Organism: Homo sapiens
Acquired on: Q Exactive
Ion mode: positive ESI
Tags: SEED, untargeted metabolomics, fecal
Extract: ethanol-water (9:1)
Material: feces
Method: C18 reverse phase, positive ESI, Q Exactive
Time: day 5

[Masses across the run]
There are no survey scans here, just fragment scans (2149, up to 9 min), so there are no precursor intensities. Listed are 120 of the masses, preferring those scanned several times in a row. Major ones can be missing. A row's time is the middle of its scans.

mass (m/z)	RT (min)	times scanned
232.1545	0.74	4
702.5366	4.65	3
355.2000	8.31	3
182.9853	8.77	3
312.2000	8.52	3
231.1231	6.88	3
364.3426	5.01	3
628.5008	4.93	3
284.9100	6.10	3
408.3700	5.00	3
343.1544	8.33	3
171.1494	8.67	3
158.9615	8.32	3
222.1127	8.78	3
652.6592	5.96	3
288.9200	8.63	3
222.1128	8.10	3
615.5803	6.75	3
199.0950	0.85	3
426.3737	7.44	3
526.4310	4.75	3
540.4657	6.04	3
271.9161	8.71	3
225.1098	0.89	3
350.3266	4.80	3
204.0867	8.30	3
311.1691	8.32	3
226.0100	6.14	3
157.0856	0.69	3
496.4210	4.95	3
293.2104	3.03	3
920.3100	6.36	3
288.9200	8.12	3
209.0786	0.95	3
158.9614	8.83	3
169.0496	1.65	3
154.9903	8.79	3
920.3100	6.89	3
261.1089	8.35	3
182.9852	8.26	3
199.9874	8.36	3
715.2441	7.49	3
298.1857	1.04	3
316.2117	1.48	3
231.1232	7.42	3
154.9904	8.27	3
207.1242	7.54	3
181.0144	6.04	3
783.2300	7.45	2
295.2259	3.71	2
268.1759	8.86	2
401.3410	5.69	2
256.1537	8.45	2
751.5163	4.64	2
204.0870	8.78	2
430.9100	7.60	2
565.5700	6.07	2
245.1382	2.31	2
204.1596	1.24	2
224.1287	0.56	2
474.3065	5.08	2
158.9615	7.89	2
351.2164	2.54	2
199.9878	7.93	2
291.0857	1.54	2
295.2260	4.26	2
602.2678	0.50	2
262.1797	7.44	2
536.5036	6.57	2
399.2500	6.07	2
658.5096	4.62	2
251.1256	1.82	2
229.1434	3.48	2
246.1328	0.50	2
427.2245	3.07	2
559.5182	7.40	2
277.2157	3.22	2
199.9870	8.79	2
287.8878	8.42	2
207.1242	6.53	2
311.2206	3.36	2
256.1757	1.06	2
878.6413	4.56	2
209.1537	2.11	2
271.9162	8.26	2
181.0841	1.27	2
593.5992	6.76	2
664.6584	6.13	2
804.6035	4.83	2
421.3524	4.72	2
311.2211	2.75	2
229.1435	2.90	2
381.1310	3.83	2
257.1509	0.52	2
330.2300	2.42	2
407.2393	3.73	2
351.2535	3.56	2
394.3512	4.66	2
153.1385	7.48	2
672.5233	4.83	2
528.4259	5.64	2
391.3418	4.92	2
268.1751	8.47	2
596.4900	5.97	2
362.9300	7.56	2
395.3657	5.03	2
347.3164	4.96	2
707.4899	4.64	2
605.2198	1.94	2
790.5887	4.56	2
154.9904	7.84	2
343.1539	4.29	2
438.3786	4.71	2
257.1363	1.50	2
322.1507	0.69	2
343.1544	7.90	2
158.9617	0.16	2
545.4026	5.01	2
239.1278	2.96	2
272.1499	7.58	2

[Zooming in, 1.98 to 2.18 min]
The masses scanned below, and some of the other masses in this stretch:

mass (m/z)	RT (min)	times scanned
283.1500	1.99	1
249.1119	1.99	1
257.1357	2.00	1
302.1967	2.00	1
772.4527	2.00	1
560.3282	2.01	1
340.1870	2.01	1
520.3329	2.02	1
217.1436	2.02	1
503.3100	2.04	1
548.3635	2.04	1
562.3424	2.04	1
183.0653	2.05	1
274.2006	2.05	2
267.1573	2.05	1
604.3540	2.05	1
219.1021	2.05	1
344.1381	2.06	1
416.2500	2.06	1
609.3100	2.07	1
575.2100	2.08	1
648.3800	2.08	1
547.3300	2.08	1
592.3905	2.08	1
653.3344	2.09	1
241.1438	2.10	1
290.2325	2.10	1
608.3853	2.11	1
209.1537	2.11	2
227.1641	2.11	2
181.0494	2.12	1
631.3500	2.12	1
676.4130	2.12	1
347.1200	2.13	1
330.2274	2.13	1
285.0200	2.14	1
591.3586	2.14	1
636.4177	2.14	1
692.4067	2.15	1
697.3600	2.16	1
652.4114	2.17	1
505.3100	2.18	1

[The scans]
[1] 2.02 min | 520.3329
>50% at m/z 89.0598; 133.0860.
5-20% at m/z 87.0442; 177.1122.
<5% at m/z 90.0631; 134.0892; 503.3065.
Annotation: Neutral formula C22H46O12 ([M+NH4]+); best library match undecaethylene glycol, SMILES OCCOCCOCCOCCOCCOCCOCCOCCOCCOCCOCCO. Belongs to Organic oxygen compounds / Organooxygen compounds.
Peak assignments: 87.0442 C4H7O2+; 89.0598 C4H9O2+ from *CCOCCO; 133.0860 C6H13O3+ from *CCOCCOCCO; 177.1122 C8H17O4+ from *CCOCCOCCOCCO; 503.3065 C22H47O12+ (NH3 lost)

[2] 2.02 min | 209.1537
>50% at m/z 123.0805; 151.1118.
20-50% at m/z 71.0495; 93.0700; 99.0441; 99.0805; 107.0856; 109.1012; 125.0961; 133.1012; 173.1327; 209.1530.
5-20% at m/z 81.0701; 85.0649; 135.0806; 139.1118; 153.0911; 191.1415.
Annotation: The ion is C13H21O2+.
Peak assignments: 71.0495 C4H7O+ (C9H14O lost); 81.0701 C6H9+ (C7H12O2 lost); 85.0649 C5H9O+ (C8H12O lost); 93.0700 C7H9+ (C6H12O2 lost); 99.0441 C5H7O2+ (C8H14 lost); 99.0805 C6H11O+ (C7H10O lost); 107.0856 C8H11+ (C5H10O2 lost); 109.1012 C8H13+ (C5H8O2 lost); 123.0805 C8H11O+ (C5H10O lost); 125.0961 C8H13O+ (C5H8O lost); 133.1012 C10H13+ (C3H8O2 lost); 135.0806 C9H11O+ (C4H10O lost); 139.1118 C9H15O+ (C4H6O lost); 151.1118 C10H15O+ (C3H6O lost); 153.0911 C9H13O2+ (C4H8 lost); 173.1327 C13H17+ (2 H2O lost); 209.1530 precursor

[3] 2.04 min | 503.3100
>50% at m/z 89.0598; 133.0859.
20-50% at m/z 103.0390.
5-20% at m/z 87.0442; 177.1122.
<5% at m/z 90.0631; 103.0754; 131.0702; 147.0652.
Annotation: Comes out with scan 1, and together they fit one molecule, C22H46O12, as [M+NH4]+ there and [M+H]+ here. Level 3: C22H46O12 | [M+H]+ | undecaethylene glycol or isomer | OCCOCCOCCOCCOCCOCCOCCOCCOCCOCCOCCO. Class: Organic oxygen compounds > Organooxygen compounds.
Peak assignments: 87.0442 C4H7O2+; 89.0598 C4H9O2+; 131.0702 C6H11O3+; 133.0859 C6H13O3+; 177.1122 C8H17O4+

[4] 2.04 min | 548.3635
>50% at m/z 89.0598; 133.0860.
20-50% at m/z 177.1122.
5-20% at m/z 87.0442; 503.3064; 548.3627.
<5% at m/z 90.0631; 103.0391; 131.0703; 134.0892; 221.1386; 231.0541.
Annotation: Ion C24H54NO12+, likely [M+NH4]+ of C24H50O12; structure open. Likely class: Organooxygen compounds.
Peak assignments: 87.0442 C4H7O2+; 89.0598 C4H9O2+; 131.0703 C6H11O3+; 133.0860 C6H13O3+; 177.1122 C8H17O4+; 503.3064 C22H47O12+ (C2H7N lost); 548.3627 precursor
Candidates for C24H50O12 [M+NH4]+, with the chance of each: CCOCCOCCOCCOCCOCCOCCOCCOCCOCCOCCOCCO (in silico): 0.13; other: 0.87

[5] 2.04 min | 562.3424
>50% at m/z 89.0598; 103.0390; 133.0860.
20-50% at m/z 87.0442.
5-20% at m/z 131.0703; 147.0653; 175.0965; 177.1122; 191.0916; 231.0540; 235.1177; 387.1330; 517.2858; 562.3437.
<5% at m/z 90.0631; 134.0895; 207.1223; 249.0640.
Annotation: Ion C24H52NO13+, likely [M+NH4]+ of C24H48O13; structure open. Likely class: Carboxylic acids and derivatives.
Peak assignments: 87.0442 C4H7O2+; 89.0598 C4H9O2+; 103.0390 C4H7O3+; 131.0703 C6H11O3+; 133.0860 C6H13O3+; 147.0653 C6H11O4+; 175.0965 C8H15O4+; 177.1122 C8H17O4+; 191.0916 C8H15O5+; 235.1177 C10H19O6+; 517.2858 C22H45O13+ (C2H7N lost); 562.3437 precursor
Candidates for C24H48O13 [M+NH4]+, with the chance of each: CCOC(=O)COCCOCCOCCOCCOCCOCCOCCOCCOCCOCCO (in silico): 0.19; COC(=O)CCOCCOCCOCCOCCOCCOCCOCCOCCOCCOCCO: 0.03; other: 0.78

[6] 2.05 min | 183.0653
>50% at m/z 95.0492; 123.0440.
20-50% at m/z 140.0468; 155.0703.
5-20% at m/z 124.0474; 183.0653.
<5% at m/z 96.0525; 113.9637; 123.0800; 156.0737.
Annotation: Ion C9H11O4+, likely [M+H]+ of C9H10O4; structure open.
Peak assignments: 95.0492 C6H7O+ (C3H4O3 lost); 123.0440 C7H7O2+ (C2H4O2 lost); 155.0703 C8H11O3+ (CO lost); 183.0653 precursor
Candidates for C9H10O4 [M+H]+, with the chance of each: Syringaldehyde, COc1cc(C=O)cc(OC)c1O: 0.29; 5-hydroxy-2,4-dimethoxybenzaldehyde, COc1cc(OC)c(C=O)cc1O: 0.03; 4-hydroxy-2,5-dimethoxybenzaldehyde, COc1cc(C=O)c(OC)cc1O: 0.03; other: 0.65

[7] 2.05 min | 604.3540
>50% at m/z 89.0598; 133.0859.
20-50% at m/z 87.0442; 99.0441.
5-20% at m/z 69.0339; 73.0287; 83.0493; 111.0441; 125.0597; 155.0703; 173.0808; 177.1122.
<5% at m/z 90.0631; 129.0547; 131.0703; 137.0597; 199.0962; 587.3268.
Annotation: Ion C26H54NO14+, likely [M+NH4]+ of C26H50O14; structure open.
Peak assignments: 69.0339 C4H5O+; 73.0287 C3H5O2+; 83.0493 C5H7O+; 87.0442 C4H7O2+; 89.0598 C4H9O2+; 99.0441 C5H7O2+; 111.0441 C6H7O2+; 125.0597 C7H9O2+; 129.0547 C6H9O3+; 131.0703 C6H11O3+; 133.0859 C6H13O3+; 155.0703 C8H11O3+; 173.0808 C8H13O4+; 177.1122 C8H17O4+; 199.0962 C10H15O4+; 587.3268 C26H51O14+ (NH3 lost)

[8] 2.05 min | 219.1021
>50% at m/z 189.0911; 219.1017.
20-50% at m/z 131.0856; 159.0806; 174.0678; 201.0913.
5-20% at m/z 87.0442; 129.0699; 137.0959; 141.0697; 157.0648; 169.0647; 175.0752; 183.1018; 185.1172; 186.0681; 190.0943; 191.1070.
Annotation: The ion is C13H15O3+.
Peak assignments: 87.0442 C4H7O2+ (C9H8O lost); 129.0699 C10H9+ (C3H6O3 lost); 131.0856 C10H11+ (C3H4O3 lost); 137.0959 C9H13O+ (C4H2O2 lost); 141.0697 C11H9+ (C2H6O3 lost); 157.0648 C11H9O+ (C2H6O2 lost); 159.0806 C11H11O+ (C2H4O2 lost); 169.0647 C12H9O+; 175.0752 C11H11O2+ (C2H4O lost); 189.0911 C12H13O2+ (CH2O lost); 191.1070 C12H15O2+ (CO lost); 201.0913 C13H13O2+ (H2O lost); 219.1017 precursor

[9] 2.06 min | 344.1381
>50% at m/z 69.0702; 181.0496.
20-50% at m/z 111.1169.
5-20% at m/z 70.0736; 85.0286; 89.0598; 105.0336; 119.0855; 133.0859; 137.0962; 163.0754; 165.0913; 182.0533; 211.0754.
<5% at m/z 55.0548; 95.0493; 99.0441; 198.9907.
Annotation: Fragments with one fitting formula: 119.0855 C9H11+, 111.1169 C8H15+, 89.0598 C4H9O2+, 85.0286 C4H5O2+, 69.0702 C5H9+. Formula candidates: C12H26NO8S+ 0.08.

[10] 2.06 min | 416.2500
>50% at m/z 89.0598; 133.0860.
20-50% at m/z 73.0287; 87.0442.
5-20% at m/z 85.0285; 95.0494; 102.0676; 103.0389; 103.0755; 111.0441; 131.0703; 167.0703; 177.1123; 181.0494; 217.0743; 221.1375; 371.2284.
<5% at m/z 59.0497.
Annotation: Ion C17H38NO10+, likely [M+NH4]+ of C17H34O10; structure open.
Peak assignments: 59.0497 C3H7O+; 73.0287 C3H5O2+; 85.0285 C4H5O2+; 87.0442 C4H7O2+; 89.0598 C4H9O2+; 95.0494 C6H7O+; 103.0389 C4H7O3+; 103.0755 C5H11O2+; 111.0441 C6H7O2+; 131.0703 C6H11O3+; 133.0860 C6H13O3+; 167.0703 C9H11O3+; 177.1123 C8H17O4+; 181.0494 C9H9O4+; 221.1375 C10H21O5+ (C7H17NO5 lost); 371.2284 C16H35O9+ (CH3NO lost)
Candidates for C17H34O10 [M+NH4]+, with the chance of each: O=COCCOCCOCCOCCOCCOCCOCCOCCO (in silico): 0.13; O=C(O)CCOCCOCCOCCOCCOCCOCCOCCO: 0.06; COC(=O)COCCOCCOCCOCCOCCOCCOCCO: 0.03; other: 0.78

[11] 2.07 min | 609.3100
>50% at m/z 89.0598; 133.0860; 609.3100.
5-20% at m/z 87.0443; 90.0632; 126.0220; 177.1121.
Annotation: Appears at about the same time as scan 7, and the two masses fit one molecule, C26H50O14, as [M+NH4]+ there and [M+Na]+ here. That would make the ion C26H50NaO14+.
Peak assignments: 87.0443 C4H7O2+; 89.0598 C4H9O2+; 133.0860 C6H13O3+; 177.1121 C8H17O4+; 609.3100 precursor

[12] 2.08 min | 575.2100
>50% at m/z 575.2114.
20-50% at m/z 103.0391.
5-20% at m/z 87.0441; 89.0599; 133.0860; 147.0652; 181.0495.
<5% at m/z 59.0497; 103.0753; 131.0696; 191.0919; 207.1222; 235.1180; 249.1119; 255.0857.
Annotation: [M+Na]+ of C27H36O12; a weak lead is Lyoniside, COc1cc(C2c3c(cc(OC)c(O)c3OC)CC(CO)C2COC2OCC(O)C(O)C2O)cc(OC)c1O or something close to it.
Peak assignments: 59.0497 C3H7O+; 87.0441 C4H7O2+; 89.0599 C4H9O2+; 103.0391 C4H7O3+; 103.0753 C5H11O2+; 131.0696 C6H11O3+; 133.0860 C6H13O3+; 147.0652 C6H11O4+; 181.0495 C9H9O4+; 191.0919 C8H15O5+; 235.1180 C10H19O6+; 249.1119 C14H17O4+; 575.2114 precursor
Candidates for C27H36O12 [M+Na]+, with the chance of each: Lyoniside, COc1cc(C2c3c(cc(OC)c(O)c3OC)CC(CO)C2COC2OCC(O)C(O)C2O)cc(OC)c1O: 0.32; other: 0.68

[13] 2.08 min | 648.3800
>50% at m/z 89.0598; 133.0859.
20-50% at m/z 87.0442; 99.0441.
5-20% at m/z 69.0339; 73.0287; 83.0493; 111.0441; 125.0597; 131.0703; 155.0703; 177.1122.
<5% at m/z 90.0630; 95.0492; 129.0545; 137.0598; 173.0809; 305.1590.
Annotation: Ion C28H58NO15+, likely [M+NH4]+ of C28H54O15; structure open.
Peak assignments: 69.0339 C4H5O+; 73.0287 C3H5O2+; 83.0493 C5H7O+; 87.0442 C4H7O2+; 89.0598 C4H9O2+; 95.0492 C6H7O+; 99.0441 C5H7O2+; 111.0441 C6H7O2+; 125.0597 C7H9O2+; 131.0703 C6H11O3+; 133.0859 C6H13O3+; 137.0598 C8H9O2+; 155.0703 C8H11O3+; 173.0809 C8H13O4+; 177.1122 C8H17O4+
Candidates for C28H54O15 [M+NH4]+, with the chance of each: OCCOCCOCCOCCOCCOCCOC1COC2C(OCCOCCOCCOCCOCCO)COC12 (in silico): 0.14; other: 0.86

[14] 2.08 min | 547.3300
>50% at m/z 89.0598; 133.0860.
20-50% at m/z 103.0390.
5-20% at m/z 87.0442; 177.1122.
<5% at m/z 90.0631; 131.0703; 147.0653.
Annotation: [M+H]+ of C24H50O13, probably dodecaethylene glycol, OCCOCCOCCOCCOCCOCCOCCOCCOCCOCCOCCOCCO. Likely class: Organooxygen compounds.
Peak assignments: 87.0442 C4H7O2+; 89.0598 C4H9O2+ from *CCOCCO; 103.0390 C4H7O3+; 131.0703 C6H11O3+; 133.0860 C6H13O3+ from *CCOCCOCCO; 177.1122 C8H17O4+ from *CCOCCOCCOCCO
Candidates for C24H50O13 [M+H]+, with the chance of each: dodecaethylene glycol, OCCOCCOCCOCCOCCOCCOCCOCCOCCOCCOCCOCCO: 0.82; other: 0.18

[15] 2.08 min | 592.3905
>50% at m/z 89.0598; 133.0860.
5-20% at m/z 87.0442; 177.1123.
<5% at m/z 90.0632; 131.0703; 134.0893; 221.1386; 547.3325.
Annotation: Ion C26H58NO13+, likely [M+NH4]+ of C26H54O13; structure open. Likely class: Organooxygen compounds.
Peak assignments: 87.0442 C4H7O2+; 89.0598 C4H9O2+; 131.0703 C6H11O3+; 133.0860 C6H13O3+; 177.1123 C8H17O4+; 547.3325 C24H51O13+ (C2H7N lost)
Candidates for C26H54O13 [M+NH4]+, with the chance of each: CCOCCOCCOCCOCCOCCOCCOCCOCCOCCOCCOCCOCCO: 0.43; OCCOCCOCCOCCOCCOCCCCOCCOCCOCCOCCOCCOCCO: 0.05; other: 0.52

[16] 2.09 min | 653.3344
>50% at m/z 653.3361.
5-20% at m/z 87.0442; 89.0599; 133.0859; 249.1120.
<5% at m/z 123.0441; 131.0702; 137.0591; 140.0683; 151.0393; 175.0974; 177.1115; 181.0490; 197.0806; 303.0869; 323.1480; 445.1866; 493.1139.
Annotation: Comes out with scan 13, and together they fit one molecule, C28H54O15, as [M+NH4]+ there and [M+Na]+ here. That would make the ion C28H54NaO15+.
Peak assignments: 87.0442 C4H7O2+; 89.0599 C4H9O2+; 123.0441 C7H7O2+; 131.0702 C6H11O3+; 133.0859 C6H13O3+; 137.0591 C8H9O2+; 151.0393 C8H7O3+; 175.0974 C8H15O4+; 177.1115 C8H17O4+; 181.0490 C9H9O4+; 197.0806 C10H13O4+; 249.1120 C14H17O4+; 303.0869 C16H15O6+; 653.3361 precursor

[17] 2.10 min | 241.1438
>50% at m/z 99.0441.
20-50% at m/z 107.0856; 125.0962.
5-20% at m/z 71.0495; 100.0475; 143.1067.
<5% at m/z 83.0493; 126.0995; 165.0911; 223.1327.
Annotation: Ion C13H21O4+, likely [M+H]+ of C13H20O4; structure open.
Peak assignments: 71.0495 C4H7O+ (C9H14O3 lost); 99.0441 C5H7O2+ (C8H14O2 lost); 107.0856 C8H11+ (C5H10O4 lost); 125.0962 C8H13O+ (C5H8O3 lost); 143.1067 C8H15O2+ (C5H6O2 lost)
Candidates for C13H20O4 [M+H]+, with the chance of each: 6,6-dimethylundecane-2,5,7,10-tetrone, CC(=O)CCC(=O)C(C)(C)C(=O)CCC(C)=O (in silico): 0.13; tridecane-2,5,9,12-tetrone, CC(=O)CCC(=O)CCCC(=O)CCC(C)=O: 0.08; CC12CCC3(OO1)C(C)(C)CCC(=O)C3(C)O2: 0.03; other: 0.76

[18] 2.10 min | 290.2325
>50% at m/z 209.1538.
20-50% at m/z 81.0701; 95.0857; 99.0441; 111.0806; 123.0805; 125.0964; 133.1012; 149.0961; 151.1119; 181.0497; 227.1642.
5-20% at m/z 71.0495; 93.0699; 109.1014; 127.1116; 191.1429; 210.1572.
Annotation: Ion C15H32NO4+, likely [M+NH4]+ of C15H28O4; structure open.
Peak assignments: 71.0495 C4H7O+; 81.0701 C6H9+; 93.0699 C7H9+; 95.0857 C7H11+; 99.0441 C5H7O2+; 109.1014 C8H13+; 111.0806 C7H11O+; 123.0805 C8H11O+; 125.0964 C8H13O+; 127.1116 C8H15O+ (C7H17NO3 lost); 133.1012 C10H13+; 149.0961 C10H13O+; 151.1119 C10H15O+; 191.1429 C13H19O+; 209.1538 C13H21O2+; 227.1642 C13H23O3+

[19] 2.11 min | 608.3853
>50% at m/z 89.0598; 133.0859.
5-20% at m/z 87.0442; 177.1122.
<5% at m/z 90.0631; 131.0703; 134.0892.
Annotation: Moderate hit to HO-PEG13-OH, C(O)COCCOCCOCCOCCOCCOCCOCCOCCOCCOCCOCCOCCO; C26H54O14 as [M+NH4]+. The formula is firmer than the structure.
Peak assignments: 87.0442 C4H7O2+; 89.0598 C4H9O2+; 133.0859 C6H13O3+; 177.1122 C8H17O4+

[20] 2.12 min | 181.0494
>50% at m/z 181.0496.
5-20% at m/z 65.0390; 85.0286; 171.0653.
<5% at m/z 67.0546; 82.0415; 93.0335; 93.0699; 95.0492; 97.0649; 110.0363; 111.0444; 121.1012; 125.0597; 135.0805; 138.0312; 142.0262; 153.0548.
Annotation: The ion is C9H9O4+. Possibly formed in the source.
Peak assignments: 65.0390 C5H5+ (C4H4O4 lost); 67.0546 C5H7+ (C4H2O4 lost); 85.0286 C4H5O2+ (C5H4O2 lost); 93.0335 C6H5O+ (C3H4O3 lost); 93.0699 C7H9+ (C2O4 lost); 95.0492 C6H7O+ (C3H2O3 lost); 97.0649 C6H9O+ (C3O3 lost); 111.0444 C6H7O2+ (C3H2O2 lost); 125.0597 C7H9O2+ (C2O2 lost); 153.0548 C8H9O3+ (CO lost); 181.0496 precursor

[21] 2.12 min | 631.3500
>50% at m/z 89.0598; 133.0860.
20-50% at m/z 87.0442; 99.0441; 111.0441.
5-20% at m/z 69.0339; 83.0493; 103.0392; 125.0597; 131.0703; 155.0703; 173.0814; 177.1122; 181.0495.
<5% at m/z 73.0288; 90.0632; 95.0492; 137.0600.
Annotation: Elutes with scan 13, and the two masses fit one molecule, C28H54O15, as [M+NH4]+ there and [M+H]+ here. The ion is then C28H55O15+.
Peak assignments: 69.0339 C4H5O+; 73.0288 C3H5O2+; 83.0493 C5H7O+; 87.0442 C4H7O2+; 89.0598 C4H9O2+; 95.0492 C6H7O+; 99.0441 C5H7O2+; 103.0392 C4H7O3+; 111.0441 C6H7O2+; 125.0597 C7H9O2+; 131.0703 C6H11O3+; 133.0860 C6H13O3+; 137.0600 C8H9O2+; 155.0703 C8H11O3+; 173.0814 C8H13O4+; 177.1122 C8H17O4+; 181.0495 C9H9O4+

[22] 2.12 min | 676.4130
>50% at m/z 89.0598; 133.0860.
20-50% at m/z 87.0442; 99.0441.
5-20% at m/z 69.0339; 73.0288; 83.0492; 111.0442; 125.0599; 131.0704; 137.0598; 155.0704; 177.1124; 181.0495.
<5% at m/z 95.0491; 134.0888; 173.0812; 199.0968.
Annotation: Ion formula probably C30H62NO15+.
Peak assignments: 69.0339 C4H5O+; 73.0288 C3H5O2+; 83.0492 C5H7O+; 87.0442 C4H7O2+; 89.0598 C4H9O2+; 95.0491 C6H7O+; 99.0441 C5H7O2+; 111.0442 C6H7O2+; 125.0599 C7H9O2+; 131.0704 C6H11O3+; 133.0860 C6H13O3+; 137.0598 C8H9O2+; 155.0704 C8H11O3+; 173.0812 C8H13O4+; 177.1124 C8H17O4+; 181.0495 C9H9O4+; 199.0968 C10H15O4+
Candidates for C30H58O15 [M+NH4]+, with the chance of each: CCOCCOCCOCCOCCOCCOC1COC2C(OCCOCCOCCOCCOCCOCCO)COC12 (in silico): 0.12; other: 0.88

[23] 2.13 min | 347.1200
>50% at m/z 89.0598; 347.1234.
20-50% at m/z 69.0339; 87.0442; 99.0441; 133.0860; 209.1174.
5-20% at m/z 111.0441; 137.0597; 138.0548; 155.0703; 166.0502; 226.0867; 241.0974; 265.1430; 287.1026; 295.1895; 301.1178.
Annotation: Fragments with one fitting formula: 89.0598 C4H9O2+, 87.0442 C4H7O2+. Commonly read as 89.0598 (polyethylene glycol unit), though other structures fit.

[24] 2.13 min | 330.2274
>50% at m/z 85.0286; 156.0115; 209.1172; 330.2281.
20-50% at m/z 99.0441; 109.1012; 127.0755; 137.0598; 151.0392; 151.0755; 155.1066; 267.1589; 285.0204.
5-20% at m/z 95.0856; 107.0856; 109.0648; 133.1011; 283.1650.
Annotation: acylcarnitine; CAR 10:1;O; C17H31NO5; [M+H]+.
Peak assignments: 85.0286 C4H5O2+; 95.0856 C7H11+; 99.0441 C5H7O2+; 107.0856 C8H11+; 109.0648 C7H9O+; 109.1012 C8H13+; 127.0755 C7H11O2+; 133.1011 C10H13+; 137.0598 C8H9O2+; 151.0392 C8H7O3+; 151.0755 C9H11O2+; 155.1066 C9H15O2+ (C8H17NO3 lost); 267.1589 C15H23O4+; 330.2281 precursor

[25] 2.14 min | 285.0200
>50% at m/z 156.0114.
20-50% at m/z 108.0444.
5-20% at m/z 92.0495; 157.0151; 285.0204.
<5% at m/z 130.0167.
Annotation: Level 2: Sulfachloropyridazine | C10H9ClN4O2S | [M+H]+ | Nc1ccc(S(=O)(=O)Nc2ccc(Cl)nn2)cc1 The spectrum does not separate it from Sulfaclozine (Nc1ccc(S(=O)(=O)Nc2cncc(Cl)n2)cc1). Belongs to Benzenoids > Benzene and substituted derivatives.
Peak assignments: 92.0495 C6H6N+ (C4H4ClN3O2S lost); 108.0444 C6H6NO+ (C4H4ClN3OS lost); 130.0167 C4H5ClN3+ (C6H5NO2S lost); 156.0114 C6H6NO2S+ (C4H4ClN3 lost); 285.0204 precursor

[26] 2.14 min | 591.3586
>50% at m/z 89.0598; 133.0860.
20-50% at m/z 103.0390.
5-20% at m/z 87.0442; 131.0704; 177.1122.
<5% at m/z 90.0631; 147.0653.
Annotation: Appears at about the same time as scan 19, and the two masses fit one molecule, C26H54O14, as [M+NH4]+ there and [M+H]+ here. [M+H]+ of C26H54O14. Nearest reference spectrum HO-PEG13-OH, OCCOCCOCCOCCOCCOCCOCCOCCOCCOCCOCCOCCOCCO; the fit is partial, so an isomer is as likely.
Peak assignments: 87.0442 C4H7O2+; 89.0598 C4H9O2+; 131.0704 C6H11O3+; 133.0860 C6H13O3+; 177.1122 C8H17O4+

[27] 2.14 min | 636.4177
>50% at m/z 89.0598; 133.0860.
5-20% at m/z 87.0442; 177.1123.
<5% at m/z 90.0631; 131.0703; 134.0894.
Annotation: Ion C28H62NO14+, likely [M+NH4]+ of C28H58O14; structure open. Likely class: Organooxygen compounds.
Peak assignments: 87.0442 C4H7O2+; 89.0598 C4H9O2+; 133.0860 C6H13O3+; 177.1123 C8H17O4+
Candidates for C28H58O14 [M+NH4]+, with the chance of each: CCOCCOCCOCCOCCOCCOCCOCCOCCOCCOCCOCCOCCOCCO: 0.19; OCCOCCOCCOCCOCCOCCOCCCCOCCOCCOCCOCCOCCOCCO (in silico): 0.13; other: 0.68

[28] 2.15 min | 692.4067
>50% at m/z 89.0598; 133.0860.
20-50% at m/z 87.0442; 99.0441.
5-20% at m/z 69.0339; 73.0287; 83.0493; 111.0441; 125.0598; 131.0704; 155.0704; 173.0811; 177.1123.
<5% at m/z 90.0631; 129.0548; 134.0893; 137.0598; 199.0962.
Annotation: Ion C30H62NO16+, likely [M+NH4]+ of C30H58O16; structure open.
Peak assignments: 69.0339 C4H5O+; 73.0287 C3H5O2+; 83.0493 C5H7O+; 87.0442 C4H7O2+; 89.0598 C4H9O2+; 99.0441 C5H7O2+; 111.0441 C6H7O2+; 125.0598 C7H9O2+; 131.0704 C6H11O3+; 133.0860 C6H13O3+; 155.0704 C8H11O3+; 173.0811 C8H13O4+; 177.1123 C8H17O4+

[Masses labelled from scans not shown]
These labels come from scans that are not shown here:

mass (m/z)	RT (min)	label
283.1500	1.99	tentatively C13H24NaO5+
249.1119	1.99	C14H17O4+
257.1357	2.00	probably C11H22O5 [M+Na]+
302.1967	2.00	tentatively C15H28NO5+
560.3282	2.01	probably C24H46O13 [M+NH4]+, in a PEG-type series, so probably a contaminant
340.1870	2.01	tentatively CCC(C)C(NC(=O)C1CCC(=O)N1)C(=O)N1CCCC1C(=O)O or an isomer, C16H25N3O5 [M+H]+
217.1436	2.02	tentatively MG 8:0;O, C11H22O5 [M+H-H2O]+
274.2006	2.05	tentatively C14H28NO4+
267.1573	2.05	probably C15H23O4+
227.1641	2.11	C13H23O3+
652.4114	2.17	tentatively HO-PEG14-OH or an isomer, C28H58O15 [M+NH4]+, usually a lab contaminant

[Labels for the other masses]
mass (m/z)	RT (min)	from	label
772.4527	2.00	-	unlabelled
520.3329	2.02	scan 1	putatively undecaethylene glycol, C22H46O12 [M+NH4]+, usually a lab contaminant
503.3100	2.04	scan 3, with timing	probably [M+H]+ of the molecule that gives 520.3329 (putatively undecaethylene glycol), usually a lab contaminant
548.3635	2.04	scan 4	probably C24H50O12 [M+NH4]+, in a PEG-type series, so probably a contaminant
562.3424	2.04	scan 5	probably C24H48O13 [M+NH4]+
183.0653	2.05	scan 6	probably C9H10O4 [M+H]+
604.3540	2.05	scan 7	probably C26H50O14 [M+NH4]+, in a PEG-type series, so probably a contaminant
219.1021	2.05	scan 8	C13H15O3+
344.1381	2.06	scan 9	unlabelled
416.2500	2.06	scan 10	probably C17H34O10 [M+NH4]+
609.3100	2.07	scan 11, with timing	probably [M+Na]+ of the molecule that gives 604.3540 (C26H50O14), in a PEG-type series, so probably a contaminant
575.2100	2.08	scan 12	tentatively Lyoniside or an isomer, C27H36O12 [M+Na]+
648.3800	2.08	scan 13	probably C28H54O15 [M+NH4]+, in a PEG-type series, so probably a contaminant
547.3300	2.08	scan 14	likely dodecaethylene glycol, C24H50O13 [M+H]+, usually a lab contaminant
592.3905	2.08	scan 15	probably C26H54O13 [M+NH4]+, in a PEG-type series, so probably a contaminant
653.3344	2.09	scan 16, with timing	probably [M+Na]+ of the molecule that gives 648.3800 (C28H54O15), in a PEG-type series, so probably a contaminant
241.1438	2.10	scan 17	probably C13H20O4 [M+H]+
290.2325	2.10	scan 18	probably C15H28O4 [M+NH4]+
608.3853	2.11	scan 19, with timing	probably [M+NH4]+ of the molecule that gives 591.3586 (tentatively HO-PEG13-OH or an isomer), usually a lab contaminant
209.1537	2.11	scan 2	C13H21O2+
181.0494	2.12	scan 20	C9H9O4+
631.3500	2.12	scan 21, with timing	probably [M+H]+ of the molecule that gives 648.3800 (C28H54O15), in a PEG-type series, so probably a contaminant
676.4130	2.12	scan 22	tentatively C30H62NO15+
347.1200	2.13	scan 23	unlabelled
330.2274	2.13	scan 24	CAR 10:1;O, C17H31NO5 [M+H]+
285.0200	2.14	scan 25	putatively Sulfachloropyridazine or an isomer, C10H9ClN4O2S [M+H]+, often an added standard
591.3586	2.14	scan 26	tentatively HO-PEG13-OH or an isomer, C26H54O14 [M+H]+, usually a lab contaminant
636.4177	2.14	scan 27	probably C28H58O14 [M+NH4]+, in a PEG-type series, so probably a contaminant
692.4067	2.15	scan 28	probably C30H58O16 [M+NH4]+, in a PEG-type series, so probably a contaminant
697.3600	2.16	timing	probably [M+Na]+ of the molecule that gives 692.4067 (C30H58O16), in a PEG-type series, so probably a contaminant
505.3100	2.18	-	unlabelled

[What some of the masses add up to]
- At 2.02 min, 2 masses probably come from one molecule, putatively undecaethylene glycol (C22H46O12), usually a lab contaminant: 520.3329 [M+NH4]+ and 503.3100 [M+H]+.
- At 2.05 min, 2 masses probably come from one molecule, C26H50O14, in a PEG-type series, so probably a contaminant: 604.3540 [M+NH4]+ and 609.3100 [M+Na]+.
- At 2.08 min, 3 masses probably come from one molecule, C28H54O15, in a PEG-type series, so probably a contaminant: 648.3800 [M+NH4]+, 631.3500 [M+H]+ and 653.3344 [M+Na]+.
- At 2.14 min, 2 masses probably come from one molecule, tentatively HO-PEG13-OH or an isomer (C26H54O14), usually a lab contaminant: 591.3586 [M+H]+ and 608.3853 [M+NH4]+.
- At 2.15 min, 2 masses probably come from one molecule, C30H58O16, in a PEG-type series, so probably a contaminant: 692.4067 [M+NH4]+ and 697.3600 [M+Na]+.